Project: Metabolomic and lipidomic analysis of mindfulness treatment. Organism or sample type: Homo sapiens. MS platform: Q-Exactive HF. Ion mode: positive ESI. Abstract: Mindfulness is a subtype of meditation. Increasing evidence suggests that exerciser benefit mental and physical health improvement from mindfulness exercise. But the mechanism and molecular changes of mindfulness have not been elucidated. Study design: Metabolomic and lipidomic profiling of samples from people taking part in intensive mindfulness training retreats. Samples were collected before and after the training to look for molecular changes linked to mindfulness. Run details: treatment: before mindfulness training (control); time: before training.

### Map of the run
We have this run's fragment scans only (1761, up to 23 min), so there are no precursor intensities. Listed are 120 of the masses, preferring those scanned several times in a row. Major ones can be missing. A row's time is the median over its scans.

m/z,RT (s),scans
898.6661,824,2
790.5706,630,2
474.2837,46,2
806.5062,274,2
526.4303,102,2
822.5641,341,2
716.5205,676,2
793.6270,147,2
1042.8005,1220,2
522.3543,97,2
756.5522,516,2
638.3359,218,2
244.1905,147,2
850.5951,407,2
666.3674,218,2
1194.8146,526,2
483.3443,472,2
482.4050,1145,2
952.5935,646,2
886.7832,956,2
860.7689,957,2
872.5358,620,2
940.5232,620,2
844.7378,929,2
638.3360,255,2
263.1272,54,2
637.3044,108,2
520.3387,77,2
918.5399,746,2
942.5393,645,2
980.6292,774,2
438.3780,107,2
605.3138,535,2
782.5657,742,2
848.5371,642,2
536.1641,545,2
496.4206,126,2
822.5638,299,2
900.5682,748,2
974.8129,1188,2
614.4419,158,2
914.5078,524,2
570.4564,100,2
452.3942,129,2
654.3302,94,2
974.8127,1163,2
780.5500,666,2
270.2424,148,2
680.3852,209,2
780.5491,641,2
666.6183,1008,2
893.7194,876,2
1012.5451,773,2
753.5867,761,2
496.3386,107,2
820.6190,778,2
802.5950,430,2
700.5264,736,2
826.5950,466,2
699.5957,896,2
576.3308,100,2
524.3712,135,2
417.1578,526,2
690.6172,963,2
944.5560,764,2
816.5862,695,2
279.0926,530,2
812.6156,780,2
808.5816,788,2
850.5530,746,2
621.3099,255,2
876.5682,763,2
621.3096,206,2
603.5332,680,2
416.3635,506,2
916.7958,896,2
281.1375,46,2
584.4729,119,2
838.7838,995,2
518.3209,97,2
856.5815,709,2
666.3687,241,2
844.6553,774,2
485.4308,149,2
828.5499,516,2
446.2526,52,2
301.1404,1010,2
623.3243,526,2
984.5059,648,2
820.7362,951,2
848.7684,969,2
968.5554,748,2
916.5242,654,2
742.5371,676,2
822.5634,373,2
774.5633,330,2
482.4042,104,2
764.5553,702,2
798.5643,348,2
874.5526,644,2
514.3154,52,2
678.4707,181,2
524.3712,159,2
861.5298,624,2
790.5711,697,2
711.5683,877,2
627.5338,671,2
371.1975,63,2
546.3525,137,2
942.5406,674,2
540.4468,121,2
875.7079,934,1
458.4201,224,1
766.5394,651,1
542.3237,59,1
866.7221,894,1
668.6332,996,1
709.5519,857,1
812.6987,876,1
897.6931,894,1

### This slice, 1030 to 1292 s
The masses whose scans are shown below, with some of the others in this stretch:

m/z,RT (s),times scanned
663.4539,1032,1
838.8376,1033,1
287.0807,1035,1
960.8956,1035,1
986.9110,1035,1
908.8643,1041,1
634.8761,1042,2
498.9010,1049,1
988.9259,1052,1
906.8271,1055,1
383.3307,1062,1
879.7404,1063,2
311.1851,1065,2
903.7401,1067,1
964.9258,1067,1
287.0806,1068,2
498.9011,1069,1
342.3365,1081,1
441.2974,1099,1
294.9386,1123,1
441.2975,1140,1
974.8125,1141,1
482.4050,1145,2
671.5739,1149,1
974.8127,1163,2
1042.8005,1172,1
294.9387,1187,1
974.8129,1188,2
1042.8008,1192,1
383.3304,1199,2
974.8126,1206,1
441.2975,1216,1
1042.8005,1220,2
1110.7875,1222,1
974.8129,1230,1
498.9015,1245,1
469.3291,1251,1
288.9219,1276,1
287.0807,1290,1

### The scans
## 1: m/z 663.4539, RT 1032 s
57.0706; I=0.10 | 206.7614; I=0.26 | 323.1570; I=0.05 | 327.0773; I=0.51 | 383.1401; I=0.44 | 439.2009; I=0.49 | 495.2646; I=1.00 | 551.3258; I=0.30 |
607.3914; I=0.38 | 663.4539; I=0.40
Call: Best ion formula, uncertain: C42H64O4P+. This spectrum alone may not be enough to confirm it.

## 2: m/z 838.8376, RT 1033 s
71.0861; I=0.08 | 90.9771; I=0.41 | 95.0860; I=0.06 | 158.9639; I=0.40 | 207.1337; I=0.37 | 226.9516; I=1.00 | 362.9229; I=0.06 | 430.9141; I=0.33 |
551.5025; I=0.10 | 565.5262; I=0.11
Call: Fragments with one fitting formula: 95.0860 C7H11+, 71.0861 C5H11+.

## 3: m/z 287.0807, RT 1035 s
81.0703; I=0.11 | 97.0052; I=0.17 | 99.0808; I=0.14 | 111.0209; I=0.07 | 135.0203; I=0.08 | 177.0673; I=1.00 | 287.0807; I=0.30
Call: Tentatively CCC1(COP(C)(=O)OC)COP(C)(=O)OC1 or a related isomer (C9H20O6P2, [M+H]+). (p = 0.53). Class: Organooxygen compounds.
Candidates for C9H20O6P2 [M+H]+, with the chance of each: CCC1(COP(C)(=O)OC)COP(C)(=O)OC1 0.46; none of these 0.54
Fragment ions: 81.0703 = C6H9+; 97.0052 = CH6O3P+ (loss of C8H15O3P); 99.0808 = C6H11O+ (loss of C3H10O5P2); 111.0209 = C2H8O3P+ (loss of C7H13O3P); 135.0203 = C4H8O3P+ (loss of C5H13O3P); 177.0673 = C7H14O3P+ (loss of C2H7O3P); 287.0807 = C9H21O6P2+ precursor

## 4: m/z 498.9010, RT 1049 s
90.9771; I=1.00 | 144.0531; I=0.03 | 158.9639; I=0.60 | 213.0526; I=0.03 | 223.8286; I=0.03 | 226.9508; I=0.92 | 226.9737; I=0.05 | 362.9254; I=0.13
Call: Reads as salt cluster ion. (p = 0.96)

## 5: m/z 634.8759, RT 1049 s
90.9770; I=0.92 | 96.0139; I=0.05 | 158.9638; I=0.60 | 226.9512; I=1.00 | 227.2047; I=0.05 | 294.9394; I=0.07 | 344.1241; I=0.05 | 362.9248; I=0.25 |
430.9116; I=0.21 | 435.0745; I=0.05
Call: Reads as salt cluster ion. (p = 0.80)

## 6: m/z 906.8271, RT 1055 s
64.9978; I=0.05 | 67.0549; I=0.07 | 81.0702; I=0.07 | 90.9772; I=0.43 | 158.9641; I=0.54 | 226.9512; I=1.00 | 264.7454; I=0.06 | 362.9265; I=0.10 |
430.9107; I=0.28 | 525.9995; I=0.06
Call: Fragments with one fitting formula: 81.0702 C6H9+, 67.0549 C5H7+.

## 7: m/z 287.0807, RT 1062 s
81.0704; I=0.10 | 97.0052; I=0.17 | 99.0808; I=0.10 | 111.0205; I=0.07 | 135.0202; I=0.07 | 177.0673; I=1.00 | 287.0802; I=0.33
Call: Tentatively CCC1(COP(C)(=O)OC)COP(C)(=O)OC1 or a related isomer (C9H20O6P2, [M+H]+). (p = 0.53). Class: Organooxygen compounds.
Candidates for C9H20O6P2 [M+H]+, with the chance of each: CCC1(COP(C)(=O)OC)COP(C)(=O)OC1 0.46; none of these 0.54
Fragment ions: 81.0704 = C6H9+; 97.0052 = CH6O3P+ (loss of C8H15O3P); 99.0808 = C6H11O+ (loss of C3H10O5P2); 111.0205 = C2H8O3P+ (loss of C7H13O3P); 135.0202 = C4H8O3P+ (loss of C5H13O3P); 177.0673 = C7H14O3P+ (loss of C2H7O3P); 287.0802 = C9H21O6P2+ precursor

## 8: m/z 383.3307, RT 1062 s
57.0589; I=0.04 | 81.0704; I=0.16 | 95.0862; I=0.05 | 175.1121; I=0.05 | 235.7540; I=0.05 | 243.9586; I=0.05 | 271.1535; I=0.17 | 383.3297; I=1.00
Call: Best ion formula, uncertain: C27H43O+.

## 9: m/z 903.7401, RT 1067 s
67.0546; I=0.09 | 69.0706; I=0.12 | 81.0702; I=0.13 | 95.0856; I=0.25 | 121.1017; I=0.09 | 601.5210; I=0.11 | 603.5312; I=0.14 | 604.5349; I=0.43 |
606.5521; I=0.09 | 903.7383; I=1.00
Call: Best ion formula, uncertain: C57H100NaO6+. (p = 0.75).
Fragment ions: 67.0546 = C5H7+; 69.0706 = C5H9+; 81.0702 = C6H9+; 95.0856 = C7H11+; 121.1017 = C9H13+; 603.5312 = C37H72NaO4+; 903.7383 = C57H100NaO6+ precursor

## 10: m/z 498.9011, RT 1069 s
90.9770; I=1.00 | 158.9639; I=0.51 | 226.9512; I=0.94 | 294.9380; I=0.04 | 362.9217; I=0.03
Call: Reads as salt cluster ion. (p = 0.96)

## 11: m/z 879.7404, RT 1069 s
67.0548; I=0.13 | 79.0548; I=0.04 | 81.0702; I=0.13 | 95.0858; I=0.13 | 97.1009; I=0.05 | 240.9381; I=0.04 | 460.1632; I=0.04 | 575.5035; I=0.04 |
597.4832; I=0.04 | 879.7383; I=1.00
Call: Fragments with one fitting formula: 97.1009 C7H13+, 95.0858 C7H11+, 81.0702 C6H9+, 79.0548 C6H7+, 67.0548 C5H7+.

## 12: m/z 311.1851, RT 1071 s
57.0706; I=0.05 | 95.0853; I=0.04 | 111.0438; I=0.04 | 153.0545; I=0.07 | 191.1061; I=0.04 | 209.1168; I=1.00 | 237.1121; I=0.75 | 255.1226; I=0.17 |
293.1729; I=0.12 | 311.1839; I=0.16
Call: Likely formula C17H26O5 ([M+H]+, ion C17H27O5+). (p = 0.83).
Fragment ions: 57.0706 = C4H9+; 95.0853 = C7H11+; 153.0545 = C8H9O3+ (loss of C9H18O2); 209.1168 = C12H17O3+ (loss of C5H10O2); 237.1121 = C13H17O4+ (loss of C4H10O); 255.1226 = C13H19O5+ (loss of C4H8); 311.1839 = C17H27O5+ precursor

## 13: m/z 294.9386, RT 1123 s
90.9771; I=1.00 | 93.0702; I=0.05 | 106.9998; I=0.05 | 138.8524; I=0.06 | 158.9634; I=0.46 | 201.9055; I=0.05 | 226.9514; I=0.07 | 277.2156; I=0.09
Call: Reads as salt cluster ion. (p = 0.80)

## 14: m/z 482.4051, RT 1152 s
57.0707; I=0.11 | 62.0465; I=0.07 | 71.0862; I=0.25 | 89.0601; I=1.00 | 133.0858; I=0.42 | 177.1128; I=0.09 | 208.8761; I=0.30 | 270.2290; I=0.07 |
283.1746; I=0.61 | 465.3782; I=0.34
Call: Likely formula C25H52O7 ([M+NH4]+, ion C25H56NO7+). (p = 0.86). Class: Organooxygen compounds.
Candidates for C25H52O7 [M+NH4]+, with the chance of each: CCCCCCCCCCCCCOCCOCCOCCOCCOCCOCCO 0.28; CCCCCCCCCCCC(C)OCCOCCOCCOCCOCCOCCO (in silico) 0.06; none of these 0.66
Fragment ions: 57.0707 = C4H9+; 71.0862 = C5H11+; 283.1746 = C12H27O7+ (loss of C13H29N); 465.3782 = C25H53O7+ (loss of NH3)

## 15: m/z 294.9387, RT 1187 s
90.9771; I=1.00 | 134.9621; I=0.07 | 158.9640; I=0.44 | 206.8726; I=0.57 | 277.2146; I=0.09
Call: Reads as salt cluster ion. (p = 0.65)

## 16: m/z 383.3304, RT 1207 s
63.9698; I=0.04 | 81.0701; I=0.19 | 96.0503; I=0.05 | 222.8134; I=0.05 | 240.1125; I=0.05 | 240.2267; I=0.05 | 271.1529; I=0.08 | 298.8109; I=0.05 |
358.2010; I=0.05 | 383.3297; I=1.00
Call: Best ion formula, uncertain: C27H43O+.

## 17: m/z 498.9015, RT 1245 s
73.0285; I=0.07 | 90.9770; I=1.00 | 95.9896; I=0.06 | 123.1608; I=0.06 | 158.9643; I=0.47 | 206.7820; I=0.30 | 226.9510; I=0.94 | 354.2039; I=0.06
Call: Reads as salt cluster ion. (p = 0.96)

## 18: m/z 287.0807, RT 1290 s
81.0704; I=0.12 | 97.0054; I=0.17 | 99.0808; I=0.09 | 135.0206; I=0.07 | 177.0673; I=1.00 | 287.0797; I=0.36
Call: Tentatively CCC1(COP(C)(=O)OC)COP(C)(=O)OC1 or a related isomer (C9H20O6P2, [M+H]+). (p = 0.53). Class: Organooxygen compounds.
Candidates for C9H20O6P2 [M+H]+, with the chance of each: CCC1(COP(C)(=O)OC)COP(C)(=O)OC1 0.46; none of these 0.54
Fragment ions: 81.0704 = C6H9+; 97.0054 = CH6O3P+ (loss of C8H15O3P); 99.0808 = C6H11O+ (loss of C3H10O5P2); 135.0206 = C4H8O3P+ (loss of C5H13O3P); 177.0673 = C7H14O3P+ (loss of C2H7O3P); 287.0797 = C9H21O6P2+ precursor

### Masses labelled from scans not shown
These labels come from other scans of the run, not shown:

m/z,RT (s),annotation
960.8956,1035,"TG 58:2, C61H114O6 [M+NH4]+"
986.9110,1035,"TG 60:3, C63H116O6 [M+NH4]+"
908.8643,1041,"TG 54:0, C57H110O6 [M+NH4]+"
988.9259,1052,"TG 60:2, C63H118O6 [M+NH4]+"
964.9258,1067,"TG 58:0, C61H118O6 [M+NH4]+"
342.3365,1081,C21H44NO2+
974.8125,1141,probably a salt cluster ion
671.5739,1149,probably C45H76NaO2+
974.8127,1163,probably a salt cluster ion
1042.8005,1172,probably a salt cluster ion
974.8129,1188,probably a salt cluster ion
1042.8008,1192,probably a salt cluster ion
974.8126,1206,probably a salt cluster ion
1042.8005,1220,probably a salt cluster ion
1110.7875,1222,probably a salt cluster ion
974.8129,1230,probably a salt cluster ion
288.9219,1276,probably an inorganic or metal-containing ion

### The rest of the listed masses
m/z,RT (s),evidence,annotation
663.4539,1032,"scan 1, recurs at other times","tentatively C42H64O4P+ (perhaps background, or a peak's tail)"
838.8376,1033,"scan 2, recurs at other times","unknown (perhaps background, or a peak's tail)"
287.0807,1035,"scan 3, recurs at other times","tentatively CCC1(COP(C)(=O)OC)COP(C)(=O)OC1 or an isomer, C9H20O6P2 [M+H]+, usually a lab contaminant (perhaps background, or a peak's tail)"
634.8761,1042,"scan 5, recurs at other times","probably a salt cluster ion (perhaps background, or a peak's tail)"
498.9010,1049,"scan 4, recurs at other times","probably a salt cluster ion (perhaps background, or a peak's tail)"
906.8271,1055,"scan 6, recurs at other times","unknown (perhaps background, or a peak's tail)"
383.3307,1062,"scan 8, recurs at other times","tentatively C27H43O+ (perhaps background, or a peak's tail)"
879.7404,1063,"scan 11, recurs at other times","unknown (perhaps background, or a peak's tail)"
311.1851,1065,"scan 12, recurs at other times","probably C17H26O5 [M+H]+ (perhaps background, or a peak's tail)"
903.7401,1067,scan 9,tentatively C57H100NaO6+
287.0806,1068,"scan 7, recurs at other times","tentatively CCC1(COP(C)(=O)OC)COP(C)(=O)OC1 or an isomer, C9H20O6P2 [M+H]+, usually a lab contaminant (perhaps background, or a peak's tail)"
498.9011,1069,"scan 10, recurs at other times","probably a salt cluster ion (perhaps background, or a peak's tail)"
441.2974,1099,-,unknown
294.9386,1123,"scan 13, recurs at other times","probably a salt cluster ion (perhaps background, or a peak's tail)"
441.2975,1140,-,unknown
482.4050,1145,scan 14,probably C25H52O7 [M+NH4]+
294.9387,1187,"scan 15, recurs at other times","probably a salt cluster ion (perhaps background, or a peak's tail)"
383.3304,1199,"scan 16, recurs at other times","tentatively C27H43O+ (perhaps background, or a peak's tail)"
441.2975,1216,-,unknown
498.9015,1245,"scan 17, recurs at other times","probably a salt cluster ion (perhaps background, or a peak's tail)"
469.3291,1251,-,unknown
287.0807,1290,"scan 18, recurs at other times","tentatively CCC1(COP(C)(=O)OC)COP(C)(=O)OC1 or an isomer, C9H20O6P2 [M+H]+, usually a lab contaminant (perhaps background, or a peak's tail)"